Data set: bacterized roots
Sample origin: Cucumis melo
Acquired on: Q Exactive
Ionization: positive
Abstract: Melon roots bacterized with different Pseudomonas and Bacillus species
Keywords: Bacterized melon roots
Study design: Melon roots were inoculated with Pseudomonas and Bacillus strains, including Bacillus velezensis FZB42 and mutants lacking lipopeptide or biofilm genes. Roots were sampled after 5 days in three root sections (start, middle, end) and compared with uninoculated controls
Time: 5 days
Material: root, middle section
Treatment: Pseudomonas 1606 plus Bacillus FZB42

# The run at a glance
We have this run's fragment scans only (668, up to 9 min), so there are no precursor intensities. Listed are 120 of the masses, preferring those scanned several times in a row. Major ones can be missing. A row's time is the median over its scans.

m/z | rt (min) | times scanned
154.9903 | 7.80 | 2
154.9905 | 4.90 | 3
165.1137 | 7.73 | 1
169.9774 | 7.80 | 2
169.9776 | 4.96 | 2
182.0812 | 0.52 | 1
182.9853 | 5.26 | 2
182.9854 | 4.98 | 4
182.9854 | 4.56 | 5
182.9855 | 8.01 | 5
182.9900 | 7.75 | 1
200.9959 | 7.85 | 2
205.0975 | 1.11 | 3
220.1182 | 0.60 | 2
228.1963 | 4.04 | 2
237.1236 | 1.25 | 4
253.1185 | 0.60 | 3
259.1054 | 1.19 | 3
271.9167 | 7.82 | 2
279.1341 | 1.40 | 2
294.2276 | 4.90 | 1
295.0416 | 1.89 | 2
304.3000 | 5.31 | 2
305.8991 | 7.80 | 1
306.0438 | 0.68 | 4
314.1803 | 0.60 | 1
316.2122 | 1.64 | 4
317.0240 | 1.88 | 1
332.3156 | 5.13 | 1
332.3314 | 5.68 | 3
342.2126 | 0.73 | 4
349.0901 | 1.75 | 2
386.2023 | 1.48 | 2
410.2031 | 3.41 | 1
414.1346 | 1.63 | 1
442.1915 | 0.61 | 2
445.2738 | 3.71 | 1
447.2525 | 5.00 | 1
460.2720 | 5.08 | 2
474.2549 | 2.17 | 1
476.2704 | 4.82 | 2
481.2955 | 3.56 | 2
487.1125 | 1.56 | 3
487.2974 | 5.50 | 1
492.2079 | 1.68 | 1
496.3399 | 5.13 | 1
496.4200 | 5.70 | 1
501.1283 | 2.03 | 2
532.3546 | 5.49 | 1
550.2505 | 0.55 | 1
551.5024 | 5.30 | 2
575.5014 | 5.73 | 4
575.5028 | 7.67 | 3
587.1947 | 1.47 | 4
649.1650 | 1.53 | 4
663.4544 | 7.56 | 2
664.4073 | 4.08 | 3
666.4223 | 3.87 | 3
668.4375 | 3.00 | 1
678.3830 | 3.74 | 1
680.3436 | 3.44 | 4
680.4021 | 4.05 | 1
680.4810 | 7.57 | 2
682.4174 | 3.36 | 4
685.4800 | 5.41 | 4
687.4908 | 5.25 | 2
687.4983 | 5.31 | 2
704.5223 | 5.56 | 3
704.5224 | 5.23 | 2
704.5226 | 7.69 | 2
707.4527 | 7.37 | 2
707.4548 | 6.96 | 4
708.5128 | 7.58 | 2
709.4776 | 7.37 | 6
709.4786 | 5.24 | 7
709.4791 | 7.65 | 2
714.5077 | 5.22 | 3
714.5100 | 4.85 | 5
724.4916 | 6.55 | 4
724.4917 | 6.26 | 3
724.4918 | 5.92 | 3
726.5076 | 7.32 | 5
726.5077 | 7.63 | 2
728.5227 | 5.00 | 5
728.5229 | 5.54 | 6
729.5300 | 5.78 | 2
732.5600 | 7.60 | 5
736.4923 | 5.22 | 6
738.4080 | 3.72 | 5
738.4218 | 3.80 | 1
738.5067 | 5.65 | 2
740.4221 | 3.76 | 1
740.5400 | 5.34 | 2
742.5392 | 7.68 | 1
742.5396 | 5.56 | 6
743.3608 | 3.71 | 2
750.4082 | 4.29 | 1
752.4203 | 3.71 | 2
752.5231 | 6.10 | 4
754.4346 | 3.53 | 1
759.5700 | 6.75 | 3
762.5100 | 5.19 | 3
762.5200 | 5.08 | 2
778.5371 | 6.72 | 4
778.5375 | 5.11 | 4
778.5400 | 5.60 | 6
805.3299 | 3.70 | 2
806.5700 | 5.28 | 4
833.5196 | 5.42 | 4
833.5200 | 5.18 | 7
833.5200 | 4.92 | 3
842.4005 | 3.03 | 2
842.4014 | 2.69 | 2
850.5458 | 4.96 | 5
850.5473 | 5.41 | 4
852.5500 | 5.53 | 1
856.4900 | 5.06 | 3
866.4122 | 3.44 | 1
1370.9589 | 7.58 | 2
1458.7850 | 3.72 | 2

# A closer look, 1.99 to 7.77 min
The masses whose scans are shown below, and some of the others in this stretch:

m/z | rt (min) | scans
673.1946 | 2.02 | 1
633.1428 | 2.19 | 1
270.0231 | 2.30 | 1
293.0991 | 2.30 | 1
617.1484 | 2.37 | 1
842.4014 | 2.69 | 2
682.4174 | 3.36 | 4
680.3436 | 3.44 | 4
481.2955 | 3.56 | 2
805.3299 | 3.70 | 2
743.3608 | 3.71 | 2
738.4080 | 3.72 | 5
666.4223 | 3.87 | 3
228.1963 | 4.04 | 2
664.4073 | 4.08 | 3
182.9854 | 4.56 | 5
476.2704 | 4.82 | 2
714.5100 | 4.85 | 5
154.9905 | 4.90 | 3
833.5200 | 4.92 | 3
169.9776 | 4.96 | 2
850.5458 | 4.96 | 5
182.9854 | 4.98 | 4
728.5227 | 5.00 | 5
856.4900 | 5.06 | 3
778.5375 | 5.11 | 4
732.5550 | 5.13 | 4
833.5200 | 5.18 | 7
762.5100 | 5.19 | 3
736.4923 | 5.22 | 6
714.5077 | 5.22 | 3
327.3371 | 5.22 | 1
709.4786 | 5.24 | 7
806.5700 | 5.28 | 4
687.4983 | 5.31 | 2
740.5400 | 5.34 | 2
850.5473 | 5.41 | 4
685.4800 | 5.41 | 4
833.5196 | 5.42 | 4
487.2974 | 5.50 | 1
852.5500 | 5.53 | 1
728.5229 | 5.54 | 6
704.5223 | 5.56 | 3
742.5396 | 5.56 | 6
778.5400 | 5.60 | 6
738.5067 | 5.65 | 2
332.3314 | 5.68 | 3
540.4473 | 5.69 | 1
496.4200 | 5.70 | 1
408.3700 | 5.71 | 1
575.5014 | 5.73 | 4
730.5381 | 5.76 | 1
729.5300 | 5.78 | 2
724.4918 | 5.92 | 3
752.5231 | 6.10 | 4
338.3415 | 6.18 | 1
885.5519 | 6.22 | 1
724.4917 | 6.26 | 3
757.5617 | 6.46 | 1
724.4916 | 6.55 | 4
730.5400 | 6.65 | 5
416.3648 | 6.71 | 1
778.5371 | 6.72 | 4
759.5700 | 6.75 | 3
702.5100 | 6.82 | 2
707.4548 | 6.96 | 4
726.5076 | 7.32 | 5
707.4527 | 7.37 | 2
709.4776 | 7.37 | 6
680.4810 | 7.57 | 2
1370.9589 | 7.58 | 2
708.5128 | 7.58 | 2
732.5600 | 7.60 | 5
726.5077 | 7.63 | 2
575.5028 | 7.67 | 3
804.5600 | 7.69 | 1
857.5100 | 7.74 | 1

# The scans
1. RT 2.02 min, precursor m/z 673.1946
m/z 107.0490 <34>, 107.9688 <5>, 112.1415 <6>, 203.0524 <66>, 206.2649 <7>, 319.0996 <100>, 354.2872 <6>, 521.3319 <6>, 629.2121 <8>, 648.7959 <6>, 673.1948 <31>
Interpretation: Likely formula C27H38O18 ([M+Na]+, ion C27H38NaO18+).
Peak formulas, by exact mass:
- 107.0490: C7H7O+
- 203.0524: C6H12NaO6+
- 319.0996: C11H20NaO9+
- 673.1948: precursor

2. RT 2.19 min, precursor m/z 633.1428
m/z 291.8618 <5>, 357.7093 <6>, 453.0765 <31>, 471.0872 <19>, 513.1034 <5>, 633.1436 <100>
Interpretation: Ion formula probably C27H30NaO16+. A better scan would help confirm this.

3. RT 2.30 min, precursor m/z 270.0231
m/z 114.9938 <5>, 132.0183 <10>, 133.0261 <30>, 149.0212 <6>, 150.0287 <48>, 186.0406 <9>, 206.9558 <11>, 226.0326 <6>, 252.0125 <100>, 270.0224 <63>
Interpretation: Ion formula probably C9H13NNaO3S2+. This ion alone may not settle the call.
Peak formulas, by exact mass:
- 132.0183: C6H5NaO2+•
- 133.0261: C6H6NaO2+
- 149.0212: C6H6NaO3+
- 186.0406: C8H12NS2+ (CHNaO3 lost)
- 226.0326: C8H13NNaOS2+ (CO2 lost)
- 252.0125: C9H11NNaO2S2+ (H2O lost)
- 270.0224: precursor

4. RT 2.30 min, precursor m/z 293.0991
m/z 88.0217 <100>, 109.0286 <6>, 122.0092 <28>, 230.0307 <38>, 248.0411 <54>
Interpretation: Ion formula probably C11H21N2O3S2+.
Peak formulas, by exact mass:
- 88.0217: C3H6NS+
- 109.0286: C6H5O2+
- 122.0092: C3H8NS2+
- 230.0307: C9H12NO2S2+
- 248.0411: C9H14NO3S2+ (C2H7N lost)

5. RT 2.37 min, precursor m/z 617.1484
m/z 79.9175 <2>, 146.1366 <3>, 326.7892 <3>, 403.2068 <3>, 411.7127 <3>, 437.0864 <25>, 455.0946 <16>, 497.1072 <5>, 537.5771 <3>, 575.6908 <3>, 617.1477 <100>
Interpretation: [M+Na]+ of C27H30O15; probably Saponarin, O=c1cc(-c2ccc(O)cc2)oc2cc(OC3OC(CO)C(O)C(O)C3O)c(C3OC(CO)C(O)C(O)C3O)c(O)c12 or a near isomer. Class: Flavonoids. A better scan would help confirm this.
Peak formulas, by exact mass:
- 437.0864: C21H18NaO9+
- 455.0946: C21H20NaO10+
- 617.1477: precursor
Candidates for C27H30O15 [M+Na]+, with the chance of each:
- Saponarin, O=c1cc(-c2ccc(O)cc2)oc2cc(OC3OC(CO)C(O)C(O)C3O)c(C3OC(CO)C(O)C(O)C3O)c(O)c12, p=46%
- Meloside A, O=c1cc(-c2ccc(O)cc2)oc2cc(O)c(C3OC(CO)C(O)C(O)C3OC3OC(CO)C(O)C(O)C3O)c(O)c12, p=9%
- none of these, p=45%

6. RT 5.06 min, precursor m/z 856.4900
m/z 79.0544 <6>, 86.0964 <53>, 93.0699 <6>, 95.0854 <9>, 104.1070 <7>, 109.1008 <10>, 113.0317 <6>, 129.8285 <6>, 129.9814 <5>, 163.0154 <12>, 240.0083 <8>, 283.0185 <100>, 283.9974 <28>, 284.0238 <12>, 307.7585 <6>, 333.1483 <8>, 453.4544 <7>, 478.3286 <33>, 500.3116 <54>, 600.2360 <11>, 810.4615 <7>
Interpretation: Low-mass fragments fit 109.1008 C8H13+, 104.1070 C5H14NO+, 95.0854 C7H11+, 93.0699 C7H9+, 86.0964 C5H12N+, 79.0544 C6H7+. Possible markers: 86.0964 (leucine or isoleucine immonium).

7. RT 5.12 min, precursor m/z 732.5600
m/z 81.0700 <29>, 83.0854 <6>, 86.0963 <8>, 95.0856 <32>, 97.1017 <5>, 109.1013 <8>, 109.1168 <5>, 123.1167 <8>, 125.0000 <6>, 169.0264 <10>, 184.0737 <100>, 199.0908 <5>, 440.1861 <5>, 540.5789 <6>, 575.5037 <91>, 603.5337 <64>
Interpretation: Low-mass fragments fit 123.1167 C9H15+, 109.1013 C8H13+, 95.0856 C7H11+, 86.0963 C5H12N+, 83.0854 C6H11+, 81.0700 C6H9+. Ranked ion formulas (unconfirmed): C38H79NNaO10+, score 0.30.

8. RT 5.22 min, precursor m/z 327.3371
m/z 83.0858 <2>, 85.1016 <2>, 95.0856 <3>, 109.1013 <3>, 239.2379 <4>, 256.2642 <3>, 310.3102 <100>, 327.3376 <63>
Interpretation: Likely formula C20H42N2O ([M+H]+, ion C20H43N2O+). Class: Fatty Acyls.
Peak formulas, by exact mass:
- 310.3102: C20H40NO+ (NH3 lost)
- 327.3376: precursor

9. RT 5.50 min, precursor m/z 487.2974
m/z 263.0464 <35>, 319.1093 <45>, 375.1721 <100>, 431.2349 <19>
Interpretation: [M+H]+ of C29H43O4P; best candidate, uncertain: CC(C)(C)c1cc2c(c(C(C)(C)C)c1)OP(=O)(O)Oc1c(cc(C(C)(C)C)cc1C(C)(C)C)C2. Class: Organic phosphoric acids and derivatives.
Peak formulas, by exact mass:
- 263.0464: C13H12O4P+
- 319.1093: C17H20O4P+
- 375.1721: C21H28O4P+
- 431.2349: C25H36O4P+ (C4H8 lost)
Candidates for C29H43O4P [M+H]+, with the chance of each:
- CC(C)(C)c1cc2c(c(C(C)(C)C)c1)OP(=O)(O)Oc1c(cc(C(C)(C)C)cc1C(C)(C)C)C2, p=54%
- CC(C)(C)c1ccc2c(C(C)(C)C)c1Cc1c(C(C)(C)C)ccc(c1C(C)(C)C)OP(=O)(O)O2, p=4%
- COP1(=O)Oc2c(cc(C(C)(C)C)cc2C(C)(C)C)-c2cc(C(C)(C)C)cc(C(C)(C)C)c2O1, p=4%
- CC(C)(C)c1cc2c(c(C(C)(C)C)c1)Cc1c(cc(C(C)(C)C)cc1C(C)(C)C)OP(=O)(O)O2, p=4%
- none of these, p=34%

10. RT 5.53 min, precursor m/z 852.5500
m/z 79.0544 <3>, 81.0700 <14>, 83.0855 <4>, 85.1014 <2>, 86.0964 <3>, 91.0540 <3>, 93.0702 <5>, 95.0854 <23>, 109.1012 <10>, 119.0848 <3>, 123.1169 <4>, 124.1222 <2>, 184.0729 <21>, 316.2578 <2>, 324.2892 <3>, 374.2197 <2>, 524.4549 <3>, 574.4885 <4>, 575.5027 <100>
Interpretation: Ion formula probably C43H81NO13P+. What was isolated is the M+2 isotope of that ion.

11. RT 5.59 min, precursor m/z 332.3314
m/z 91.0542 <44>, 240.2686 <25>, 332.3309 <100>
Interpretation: [M]+ of C23H42N: Benzyl-dimethyl-tetradecylammonium, CCCCCCCCCCCCCC[N+](C)(C)Cc1ccccc1, or an isomer much like it. Class: Benzene and substituted derivatives.
Peak formulas, by exact mass:
- 91.0542: C7H7+
- 240.2686: C16H34N+ (C7H8 lost)
- 332.3309: precursor

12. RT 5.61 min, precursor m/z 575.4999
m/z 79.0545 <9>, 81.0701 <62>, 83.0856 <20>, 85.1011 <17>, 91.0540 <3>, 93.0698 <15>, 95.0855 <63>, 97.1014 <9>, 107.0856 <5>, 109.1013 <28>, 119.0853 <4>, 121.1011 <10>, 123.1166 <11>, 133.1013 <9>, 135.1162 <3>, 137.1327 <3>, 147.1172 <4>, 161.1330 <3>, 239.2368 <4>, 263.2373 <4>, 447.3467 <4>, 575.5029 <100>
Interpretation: Low-mass fragments fit 147.1172 C11H15+, 137.1327 C10H17+, 133.1013 C10H13+, 123.1166 C9H15+, 121.1011 C9H13+, 119.0853 C9H11+, 109.1013 C8H13+, 107.0856 C8H11+, 97.1014 C7H13+, 95.0855 C7H11+, 93.0698 C7H9+, 91.0540 C7H7+, 85.1011 C6H13+, 83.0856 C6H11+, 81.0701 C6H9+, 79.0545 C6H7+. Ranked ion formulas (unconfirmed): C32H67N2O6+, score 0.30.

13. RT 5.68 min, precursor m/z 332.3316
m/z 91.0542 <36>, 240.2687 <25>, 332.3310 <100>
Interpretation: [M]+ of C23H42N; a weak lead is Benzyl-dimethyl-tetradecylammonium, CCCCCCCCCCCCCC[N+](C)(C)Cc1ccccc1 or something close to it. Class: Benzene and substituted derivatives.
Peak formulas, by exact mass:
- 91.0542: C7H7+
- 240.2687: C16H34N+ (C7H8 lost)
- 332.3310: precursor

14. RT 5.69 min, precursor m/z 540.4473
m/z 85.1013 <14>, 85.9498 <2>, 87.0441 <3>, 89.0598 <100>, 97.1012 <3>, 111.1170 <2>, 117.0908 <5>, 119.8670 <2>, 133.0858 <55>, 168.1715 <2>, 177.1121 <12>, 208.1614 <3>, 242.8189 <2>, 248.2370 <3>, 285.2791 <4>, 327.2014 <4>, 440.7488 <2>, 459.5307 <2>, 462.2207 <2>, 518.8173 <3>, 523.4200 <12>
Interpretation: [M+NH4]+ of C28H58O8; a weak lead is CCCCCCCCCCCCCCOCCOCCOCCOCCOCCOCCOCCO or something close to it. Class: Organooxygen compounds.
Peak formulas, by exact mass:
- 85.1013: C6H13+
- 117.0908: C6H13O2+
- 285.2791: C18H37O2+
- 327.2014: C14H31O8+
- 523.4200: C28H59O8+ (NH3 lost)

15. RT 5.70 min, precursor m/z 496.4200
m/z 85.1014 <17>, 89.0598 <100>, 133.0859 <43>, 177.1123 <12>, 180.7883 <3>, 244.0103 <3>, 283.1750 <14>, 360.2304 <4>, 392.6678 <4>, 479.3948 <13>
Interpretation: [M+NH4]+ of C26H54O7; a weak lead is 3,6,9,12,15,18-Hexaoxadotriacontan-1-ol, CCCCCCCCCCCCCCOCCOCCOCCOCCOCCOCCO or something close to it. Class: Organooxygen compounds.
Peak formulas, by exact mass:
- 85.1014: C6H13+
- 283.1750: C12H27O7+
- 479.3948: C26H55O7+ (NH3 lost)

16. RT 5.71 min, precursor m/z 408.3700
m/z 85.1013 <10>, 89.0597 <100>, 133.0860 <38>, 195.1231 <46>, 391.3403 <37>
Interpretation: Ion formula probably C22H50NO5+.
Peak formulas, by exact mass:
- 85.1013: C6H13+
- 195.1231: C8H19O5+
- 391.3403: C22H47O5+ (NH3 lost)
Candidates for C22H46O5 [M+NH4]+, with the chance of each:
- 2-[2-[2-(2-tetradecoxyethoxy)ethoxy]ethoxy]ethanol, CCCCCCCCCCCCCCOCCOCCOCCOCCO, p=33%
- none of these, p=67%

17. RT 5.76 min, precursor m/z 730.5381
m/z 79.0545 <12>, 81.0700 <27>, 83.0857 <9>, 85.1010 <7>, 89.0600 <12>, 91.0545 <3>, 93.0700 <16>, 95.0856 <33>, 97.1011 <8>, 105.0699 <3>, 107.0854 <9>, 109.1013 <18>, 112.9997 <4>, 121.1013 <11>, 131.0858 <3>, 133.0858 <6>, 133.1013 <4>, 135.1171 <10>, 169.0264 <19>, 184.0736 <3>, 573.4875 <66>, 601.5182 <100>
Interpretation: Ion formula probably C40H77NO8P+.
Peak formulas, by exact mass:
- 79.0545: C6H7+
- 81.0700: C6H9+
- 83.0857: C6H11+
- 85.1010: C6H13+
- 93.0700: C7H9+
- 95.0856: C7H11+
- 97.1011: C7H13+
- 107.0854: C8H11+
- 109.1013: C8H13+
- 121.1013: C9H13+
- 135.1171: C10H15+
- 169.0264: C4H10O5P+
- 573.4875: C37H65O4+
- 601.5182: C39H69O4+

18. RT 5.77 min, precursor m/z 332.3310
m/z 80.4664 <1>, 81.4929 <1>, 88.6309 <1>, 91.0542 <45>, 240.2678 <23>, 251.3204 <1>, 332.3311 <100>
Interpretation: [M]+ of C23H42N: Benzyl-dimethyl-tetradecylammonium, CCCCCCCCCCCCCC[N+](C)(C)Cc1ccccc1, or an isomer much like it. Class: Benzene and substituted derivatives.
Peak formulas, by exact mass:
- 91.0542: C7H7+
- 240.2678: C16H34N+ (C7H8 lost)
- 332.3311: precursor

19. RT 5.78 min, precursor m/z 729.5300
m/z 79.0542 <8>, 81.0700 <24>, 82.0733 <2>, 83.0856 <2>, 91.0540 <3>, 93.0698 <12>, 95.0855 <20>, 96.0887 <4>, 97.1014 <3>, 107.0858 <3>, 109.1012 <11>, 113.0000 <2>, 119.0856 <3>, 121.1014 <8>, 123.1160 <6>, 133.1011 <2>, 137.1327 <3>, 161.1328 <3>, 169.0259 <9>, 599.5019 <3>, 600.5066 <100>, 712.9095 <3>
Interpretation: Ion formula probably C40H75NO8P+. What was isolated is the M+1 isotope of that ion.

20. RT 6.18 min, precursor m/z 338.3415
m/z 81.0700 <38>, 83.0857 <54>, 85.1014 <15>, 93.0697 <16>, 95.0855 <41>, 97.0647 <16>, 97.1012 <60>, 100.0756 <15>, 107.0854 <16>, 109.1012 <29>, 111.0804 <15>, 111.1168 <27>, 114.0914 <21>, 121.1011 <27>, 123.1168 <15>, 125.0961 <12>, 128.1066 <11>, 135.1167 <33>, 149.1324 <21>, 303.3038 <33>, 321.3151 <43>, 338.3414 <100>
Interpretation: Likely formula C22H43NO ([M+H]+, ion C22H44NO+). Class: Fatty Acyls.
Peak formulas, by exact mass:
- 81.0700: C6H9+
- 83.0857: C6H11+
- 85.1014: C6H13+
- 93.0697: C7H9+
- 95.0855: C7H11+
- 97.0647: C6H9O+
- 97.1012: C7H13+
- 100.0756: C5H10NO+
- 107.0854: C8H11+
- 109.1012: C8H13+
- 111.0804: C7H11O+
- 111.1168: C8H15+
- 114.0914: C6H12NO+
- 121.1011: C9H13+
- 123.1168: C9H15+
- 125.0961: C8H13O+
- 128.1066: C7H14NO+
- 135.1167: C10H15+
- 149.1324: C11H17+
- 303.3038: C22H39+ (H2O + NH3 lost)
- 321.3151: C22H41O+ (NH3 lost)
- 338.3414: precursor

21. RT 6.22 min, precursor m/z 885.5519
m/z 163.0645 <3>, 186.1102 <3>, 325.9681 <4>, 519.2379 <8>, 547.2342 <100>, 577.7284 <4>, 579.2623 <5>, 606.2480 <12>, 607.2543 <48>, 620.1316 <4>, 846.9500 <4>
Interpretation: [M+H]+ of C55H72N4O6; a weak lead is Pheophytin-b, C=Cc1c(C)c2cc3nc(c4c5[nH]c(cc6nc(cc1[nH]2)C(C=O)=C6CC)c(C)c5C(=O)C4C(=O)OC)C(CCC(=O)OCC=C(C)CCCC(C)CCCC(C)CCCC(C)C)C3C or something close to it. Class: Tetrapyrroles and derivatives.
Peak formulas, by exact mass:
- 519.2379: C32H31N4O3+
- 547.2342: C33H31N4O4+
- 579.2623: C34H35N4O5+
- 606.2480: C35H34N4O6+•
- 607.2543: C35H35N4O6+

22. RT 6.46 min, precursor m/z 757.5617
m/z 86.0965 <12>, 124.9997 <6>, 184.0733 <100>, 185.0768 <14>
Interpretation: Ion formula probably C42H79NO8P+. What was isolated is the M+1 isotope of that ion.

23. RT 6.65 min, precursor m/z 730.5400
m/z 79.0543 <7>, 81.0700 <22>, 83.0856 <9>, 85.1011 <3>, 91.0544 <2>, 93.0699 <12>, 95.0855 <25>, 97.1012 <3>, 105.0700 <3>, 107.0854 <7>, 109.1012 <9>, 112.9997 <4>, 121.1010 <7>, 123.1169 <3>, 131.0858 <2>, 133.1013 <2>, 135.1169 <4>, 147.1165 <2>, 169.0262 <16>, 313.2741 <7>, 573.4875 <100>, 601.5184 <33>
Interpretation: Likely formula C40H73O8P ([M+NH4]+, ion C40H77NO8P+). Class: Glycerophospholipids.
Peak formulas, by exact mass:
- 79.0543: C6H7+
- 81.0700: C6H9+
- 83.0856: C6H11+
- 93.0699: C7H9+
- 95.0855: C7H11+
- 107.0854: C8H11+
- 109.1012: C8H13+
- 121.1010: C9H13+
- 169.0262: C4H10O5P+
- 313.2741: C19H37O3+
- 573.4875: C37H65O4+
- 601.5184: C39H69O4+
Candidates for C40H73O8P [M+NH4]+, with the chance of each:
- CCC=CCC=CCC=CCCCCCCCCCC(=O)OC(COC(=O)CCCCCCCCCCCCCCC)COP(=O)(O)OC, p=10%
- CCC=CCC=CCC=CCCCCCCCC(=O)OC(COC(=O)CCCCCCCCCCCCCCC)COP(=O)(O)OCCC (in silico), p=5%
- CCC=CCC=CCC=CCCCCCCCC(=O)OC(COC(=O)CCCCCCCCCCCCCCCCC)COP(=O)(O)OC, p=4%
- none of these, p=81%

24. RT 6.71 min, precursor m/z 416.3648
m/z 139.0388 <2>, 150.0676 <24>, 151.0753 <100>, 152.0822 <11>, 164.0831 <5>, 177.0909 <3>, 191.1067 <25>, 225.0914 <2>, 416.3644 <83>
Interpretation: Ranked ion formulas (unconfirmed): C24H51NO2P+, score 0.10.

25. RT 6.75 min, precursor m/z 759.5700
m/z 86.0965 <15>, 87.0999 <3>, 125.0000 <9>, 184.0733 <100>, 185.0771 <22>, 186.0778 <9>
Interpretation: Likely the lipid PC 34:2 (C42H80NO8P, [M+H]+). What was isolated is the M+1 isotope of that ion.

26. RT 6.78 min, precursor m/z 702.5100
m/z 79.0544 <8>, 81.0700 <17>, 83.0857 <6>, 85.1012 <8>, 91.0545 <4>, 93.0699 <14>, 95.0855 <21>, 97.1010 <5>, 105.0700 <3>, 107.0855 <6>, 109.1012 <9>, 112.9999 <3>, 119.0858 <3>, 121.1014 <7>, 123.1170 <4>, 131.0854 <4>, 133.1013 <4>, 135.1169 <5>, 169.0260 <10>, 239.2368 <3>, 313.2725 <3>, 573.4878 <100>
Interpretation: [M+NH4]+ of C38H69O8P; a weak lead is CCC=CCC=CCC=CCCCCCCCC(=O)OC(COC(=O)CCCCCCCCCCCCCCC)COP(=O)(O)OC or something close to it. Class: Glycerophospholipids.
Peak formulas, by exact mass:
- 79.0544: C6H7+
- 81.0700: C6H9+
- 83.0857: C6H11+
- 85.1012: C6H13+
- 93.0699: C7H9+
- 95.0855: C7H11+
- 97.1010: C7H13+
- 107.0855: C8H11+
- 109.1012: C8H13+
- 121.1014: C9H13+
- 123.1170: C9H15+
- 135.1169: C10H15+
- 169.0260: C4H10O5P+
- 573.4878: C37H65O4+

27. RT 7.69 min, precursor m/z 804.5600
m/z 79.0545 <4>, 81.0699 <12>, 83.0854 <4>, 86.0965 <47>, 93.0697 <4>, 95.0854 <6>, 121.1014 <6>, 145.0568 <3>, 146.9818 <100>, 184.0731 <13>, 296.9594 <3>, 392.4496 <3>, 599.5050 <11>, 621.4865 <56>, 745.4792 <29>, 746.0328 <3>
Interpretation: Low-mass fragments fit 121.1014 C9H13+, 95.0854 C7H11+, 86.0965 C5H12N+, 81.0699 C6H9+.

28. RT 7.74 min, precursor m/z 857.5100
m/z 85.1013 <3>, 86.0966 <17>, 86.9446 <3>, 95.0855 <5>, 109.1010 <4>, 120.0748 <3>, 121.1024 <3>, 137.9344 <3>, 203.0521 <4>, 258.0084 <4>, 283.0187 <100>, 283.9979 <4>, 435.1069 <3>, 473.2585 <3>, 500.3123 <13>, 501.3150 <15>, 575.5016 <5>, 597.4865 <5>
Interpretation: Low-mass fragments fit 95.0855 C7H11+, 86.0966 C5H12N+. Possible markers: 86.0966 (leucine or isoleucine immonium).

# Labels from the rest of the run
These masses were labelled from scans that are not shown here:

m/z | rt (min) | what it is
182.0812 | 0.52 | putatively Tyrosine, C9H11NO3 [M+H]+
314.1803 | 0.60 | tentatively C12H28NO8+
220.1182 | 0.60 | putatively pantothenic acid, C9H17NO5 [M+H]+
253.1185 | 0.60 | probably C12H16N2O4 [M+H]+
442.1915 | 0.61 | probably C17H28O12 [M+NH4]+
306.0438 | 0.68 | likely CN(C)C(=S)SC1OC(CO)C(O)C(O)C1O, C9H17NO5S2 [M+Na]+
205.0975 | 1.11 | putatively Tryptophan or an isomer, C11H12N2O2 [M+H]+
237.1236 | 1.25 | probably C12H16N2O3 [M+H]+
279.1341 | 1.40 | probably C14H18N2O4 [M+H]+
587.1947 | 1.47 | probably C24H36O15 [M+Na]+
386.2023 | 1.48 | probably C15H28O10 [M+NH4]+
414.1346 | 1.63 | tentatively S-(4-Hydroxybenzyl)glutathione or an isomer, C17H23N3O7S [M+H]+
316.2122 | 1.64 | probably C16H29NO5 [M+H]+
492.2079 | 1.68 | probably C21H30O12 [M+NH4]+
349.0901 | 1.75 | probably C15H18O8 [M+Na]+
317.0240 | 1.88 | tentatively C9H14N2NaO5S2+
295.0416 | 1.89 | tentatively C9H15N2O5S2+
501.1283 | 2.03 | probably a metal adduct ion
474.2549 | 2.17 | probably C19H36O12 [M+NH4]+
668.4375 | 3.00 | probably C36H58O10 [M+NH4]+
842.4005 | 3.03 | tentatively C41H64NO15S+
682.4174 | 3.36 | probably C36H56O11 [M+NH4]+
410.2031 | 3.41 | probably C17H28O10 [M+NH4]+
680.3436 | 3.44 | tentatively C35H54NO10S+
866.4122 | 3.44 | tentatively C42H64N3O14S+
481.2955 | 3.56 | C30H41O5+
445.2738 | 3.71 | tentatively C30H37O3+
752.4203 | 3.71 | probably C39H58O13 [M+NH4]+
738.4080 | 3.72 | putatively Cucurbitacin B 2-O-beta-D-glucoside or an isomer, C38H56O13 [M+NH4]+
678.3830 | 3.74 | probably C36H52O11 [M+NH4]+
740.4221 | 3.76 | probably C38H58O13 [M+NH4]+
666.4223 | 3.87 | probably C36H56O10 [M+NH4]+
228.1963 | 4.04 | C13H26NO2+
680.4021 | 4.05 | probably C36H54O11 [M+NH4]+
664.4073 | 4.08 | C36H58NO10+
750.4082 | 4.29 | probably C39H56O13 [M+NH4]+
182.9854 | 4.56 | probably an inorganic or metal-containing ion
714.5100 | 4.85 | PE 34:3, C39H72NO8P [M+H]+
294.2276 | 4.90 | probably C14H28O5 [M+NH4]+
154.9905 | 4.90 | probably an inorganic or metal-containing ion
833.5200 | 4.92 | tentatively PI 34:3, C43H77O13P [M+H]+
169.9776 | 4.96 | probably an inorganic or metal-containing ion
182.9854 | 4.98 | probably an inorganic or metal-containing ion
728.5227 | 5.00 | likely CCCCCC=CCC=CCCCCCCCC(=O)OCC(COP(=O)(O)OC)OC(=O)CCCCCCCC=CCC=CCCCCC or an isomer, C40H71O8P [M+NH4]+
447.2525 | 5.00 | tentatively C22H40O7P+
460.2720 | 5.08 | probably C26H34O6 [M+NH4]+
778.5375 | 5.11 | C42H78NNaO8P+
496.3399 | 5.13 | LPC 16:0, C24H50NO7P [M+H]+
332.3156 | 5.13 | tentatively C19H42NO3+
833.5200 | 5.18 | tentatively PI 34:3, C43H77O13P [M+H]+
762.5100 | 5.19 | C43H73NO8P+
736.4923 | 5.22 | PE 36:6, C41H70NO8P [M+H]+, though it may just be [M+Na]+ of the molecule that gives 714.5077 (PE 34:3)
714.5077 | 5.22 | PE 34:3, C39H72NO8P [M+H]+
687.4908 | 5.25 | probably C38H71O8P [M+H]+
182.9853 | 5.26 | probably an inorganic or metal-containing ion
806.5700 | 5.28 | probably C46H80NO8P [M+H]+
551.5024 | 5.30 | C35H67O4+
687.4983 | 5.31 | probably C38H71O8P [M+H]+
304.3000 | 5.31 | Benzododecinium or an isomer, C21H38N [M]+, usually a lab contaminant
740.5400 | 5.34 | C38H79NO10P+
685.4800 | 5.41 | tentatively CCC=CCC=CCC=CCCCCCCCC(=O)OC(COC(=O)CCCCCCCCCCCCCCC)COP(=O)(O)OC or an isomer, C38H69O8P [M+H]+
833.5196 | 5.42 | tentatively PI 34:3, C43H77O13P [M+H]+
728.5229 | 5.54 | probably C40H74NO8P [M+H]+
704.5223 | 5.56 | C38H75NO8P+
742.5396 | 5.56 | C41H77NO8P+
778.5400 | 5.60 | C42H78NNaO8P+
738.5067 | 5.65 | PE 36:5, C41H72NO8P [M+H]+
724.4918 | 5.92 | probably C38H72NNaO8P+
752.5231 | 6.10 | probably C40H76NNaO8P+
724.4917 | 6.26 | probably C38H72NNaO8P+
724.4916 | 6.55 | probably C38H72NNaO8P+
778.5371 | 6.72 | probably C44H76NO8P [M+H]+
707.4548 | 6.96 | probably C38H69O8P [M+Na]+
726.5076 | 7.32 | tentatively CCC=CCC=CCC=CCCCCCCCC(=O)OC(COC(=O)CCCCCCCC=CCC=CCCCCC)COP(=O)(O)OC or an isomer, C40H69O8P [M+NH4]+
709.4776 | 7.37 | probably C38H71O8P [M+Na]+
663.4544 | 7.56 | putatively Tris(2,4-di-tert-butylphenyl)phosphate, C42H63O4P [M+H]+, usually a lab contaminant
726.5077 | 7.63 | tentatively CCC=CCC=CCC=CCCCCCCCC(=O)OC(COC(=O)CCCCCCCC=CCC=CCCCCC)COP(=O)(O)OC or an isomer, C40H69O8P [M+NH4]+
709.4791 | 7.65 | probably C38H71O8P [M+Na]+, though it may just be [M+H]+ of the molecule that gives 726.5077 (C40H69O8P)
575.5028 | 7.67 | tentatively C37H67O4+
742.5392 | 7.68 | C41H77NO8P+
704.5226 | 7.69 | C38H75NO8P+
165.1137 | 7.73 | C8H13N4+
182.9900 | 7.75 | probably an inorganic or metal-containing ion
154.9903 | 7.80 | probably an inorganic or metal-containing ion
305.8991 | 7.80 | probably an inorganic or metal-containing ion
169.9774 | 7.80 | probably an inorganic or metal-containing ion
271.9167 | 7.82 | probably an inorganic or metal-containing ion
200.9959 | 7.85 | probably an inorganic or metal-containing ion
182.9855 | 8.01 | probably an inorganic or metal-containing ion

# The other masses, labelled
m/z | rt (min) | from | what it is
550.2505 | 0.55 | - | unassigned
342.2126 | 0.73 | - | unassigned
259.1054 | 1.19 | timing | probably [M+Na]+ of the molecule that gives 237.1236 (C12H16N2O3)
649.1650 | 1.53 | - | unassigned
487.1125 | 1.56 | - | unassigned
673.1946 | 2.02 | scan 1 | probably C27H38O18 [M+Na]+
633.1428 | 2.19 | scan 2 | tentatively C27H30NaO16+
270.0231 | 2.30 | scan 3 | tentatively C9H13NNaO3S2+
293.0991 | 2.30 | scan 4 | tentatively C11H21N2O3S2+
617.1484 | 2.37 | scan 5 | likely Saponarin or an isomer, C27H30O15 [M+Na]+
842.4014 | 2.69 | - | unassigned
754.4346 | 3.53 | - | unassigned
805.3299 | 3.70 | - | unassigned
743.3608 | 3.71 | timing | probably [M+Na]+ of the molecule that gives 738.4080 (putatively Cucurbitacin B 2-O-beta-D-glucoside or an isomer)
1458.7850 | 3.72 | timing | probably [2M+NH4]+ of the molecule that gives 738.4080 (putatively Cucurbitacin B 2-O-beta-D-glucoside or an isomer)
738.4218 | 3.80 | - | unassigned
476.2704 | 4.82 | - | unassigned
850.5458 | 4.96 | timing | probably [M+NH4]+ of the molecule that gives 833.5200 (tentatively PI 34:3)
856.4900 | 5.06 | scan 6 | unassigned
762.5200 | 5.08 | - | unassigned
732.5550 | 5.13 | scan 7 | unassigned
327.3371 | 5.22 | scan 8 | probably C20H42N2O [M+H]+
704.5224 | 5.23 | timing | probably [M+NH4]+ of the molecule that gives 687.4983 (C38H71O8P)
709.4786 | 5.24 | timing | probably [M+Na]+ of the molecule that gives 687.4983 (C38H71O8P)
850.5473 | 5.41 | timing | probably [M+NH4]+ of the molecule that gives 833.5196 (tentatively PI 34:3)
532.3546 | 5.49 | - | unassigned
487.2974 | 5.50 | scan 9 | tentatively CC(C)(C)c1cc2c(c(C(C)(C)C)c1)OP(=O)(O)Oc1c(cc(C(C)(C)C)cc1C(C)(C)C)C2, C29H43O4P [M+H]+, usually a lab contaminant
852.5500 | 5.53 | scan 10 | perhaps an isotope peak of C43H81NO13P+
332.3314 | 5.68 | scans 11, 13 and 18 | Benzyl-dimethyl-tetradecylammonium or an isomer, C23H42N [M]+, usually a lab contaminant
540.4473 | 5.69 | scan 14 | tentatively CCCCCCCCCCCCCCOCCOCCOCCOCCOCCOCCOCCO or an isomer, C28H58O8 [M+NH4]+, usually a lab contaminant
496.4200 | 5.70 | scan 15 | tentatively 3,6,9,12,15,18-Hexaoxadotriacontan-1-ol or an isomer, C26H54O7 [M+NH4]+, usually a lab contaminant
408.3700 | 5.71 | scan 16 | tentatively C22H50NO5+
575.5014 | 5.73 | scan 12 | unassigned
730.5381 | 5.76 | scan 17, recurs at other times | tentatively C40H77NO8P+ (perhaps background, or a peak's tail)
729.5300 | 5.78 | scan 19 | perhaps an isotope peak of C40H75NO8P+
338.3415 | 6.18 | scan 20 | probably C22H43NO [M+H]+
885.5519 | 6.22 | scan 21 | tentatively Pheophytin-b or an isomer, C55H72N4O6 [M+H]+
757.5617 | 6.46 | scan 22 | perhaps an isotope peak of C42H79NO8P+
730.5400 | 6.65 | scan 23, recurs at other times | probably C40H73O8P [M+NH4]+ (perhaps background, or a peak's tail)
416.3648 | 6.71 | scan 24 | unassigned
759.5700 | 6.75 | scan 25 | perhaps an isotope peak of C42H81NO8P+
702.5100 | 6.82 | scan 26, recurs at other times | tentatively CCC=CCC=CCC=CCCCCCCCC(=O)OC(COC(=O)CCCCCCCCCCCCCCC)COP(=O)(O)OC or an isomer, C38H69O8P [M+NH4]+ (perhaps background, or a peak's tail)
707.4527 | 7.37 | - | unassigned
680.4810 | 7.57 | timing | probably [M+NH4]+ of the molecule that gives 663.4544 (putatively Tris(2,4-di-tert-butylphenyl)phosphate), usually a lab contaminant
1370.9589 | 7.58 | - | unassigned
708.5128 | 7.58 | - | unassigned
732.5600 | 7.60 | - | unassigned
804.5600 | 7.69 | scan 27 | unassigned
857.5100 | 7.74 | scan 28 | unassigned

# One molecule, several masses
- At 1.25 min, 2 masses probably come from one molecule, C12H16N2O3: 237.1236 [M+H]+ and 259.1054 [M+Na]+.
- At 3.72 min, 3 masses probably come from one molecule, putatively Cucurbitacin B 2-O-beta-D-glucoside or an isomer (C38H56O13): 738.4080 [M+NH4]+, 743.3608 [M+Na]+ and 1458.7850 [2M+NH4]+.
- At 4.92 min, 2 masses probably come from one molecule, tentatively PI 34:3 (C43H77O13P): 833.5200 [M+H]+ and 850.5458 [M+NH4]+.
- At 5.31 min, 3 masses probably come from one molecule, C38H71O8P: 687.4983 [M+H]+, 709.4786 [M+Na]+ and 704.5224 [M+NH4]+.
- At 5.42 min, 2 masses probably come from one molecule, tentatively PI 34:3 (C43H77O13P): 833.5196 [M+H]+ and 850.5473 [M+NH4]+.
- At 7.56 min, 2 masses probably come from one molecule, putatively Tris(2,4-di-tert-butylphenyl)phosphate (C42H63O4P), usually a lab contaminant: 663.4544 [M+H]+ and 680.4810 [M+NH4]+.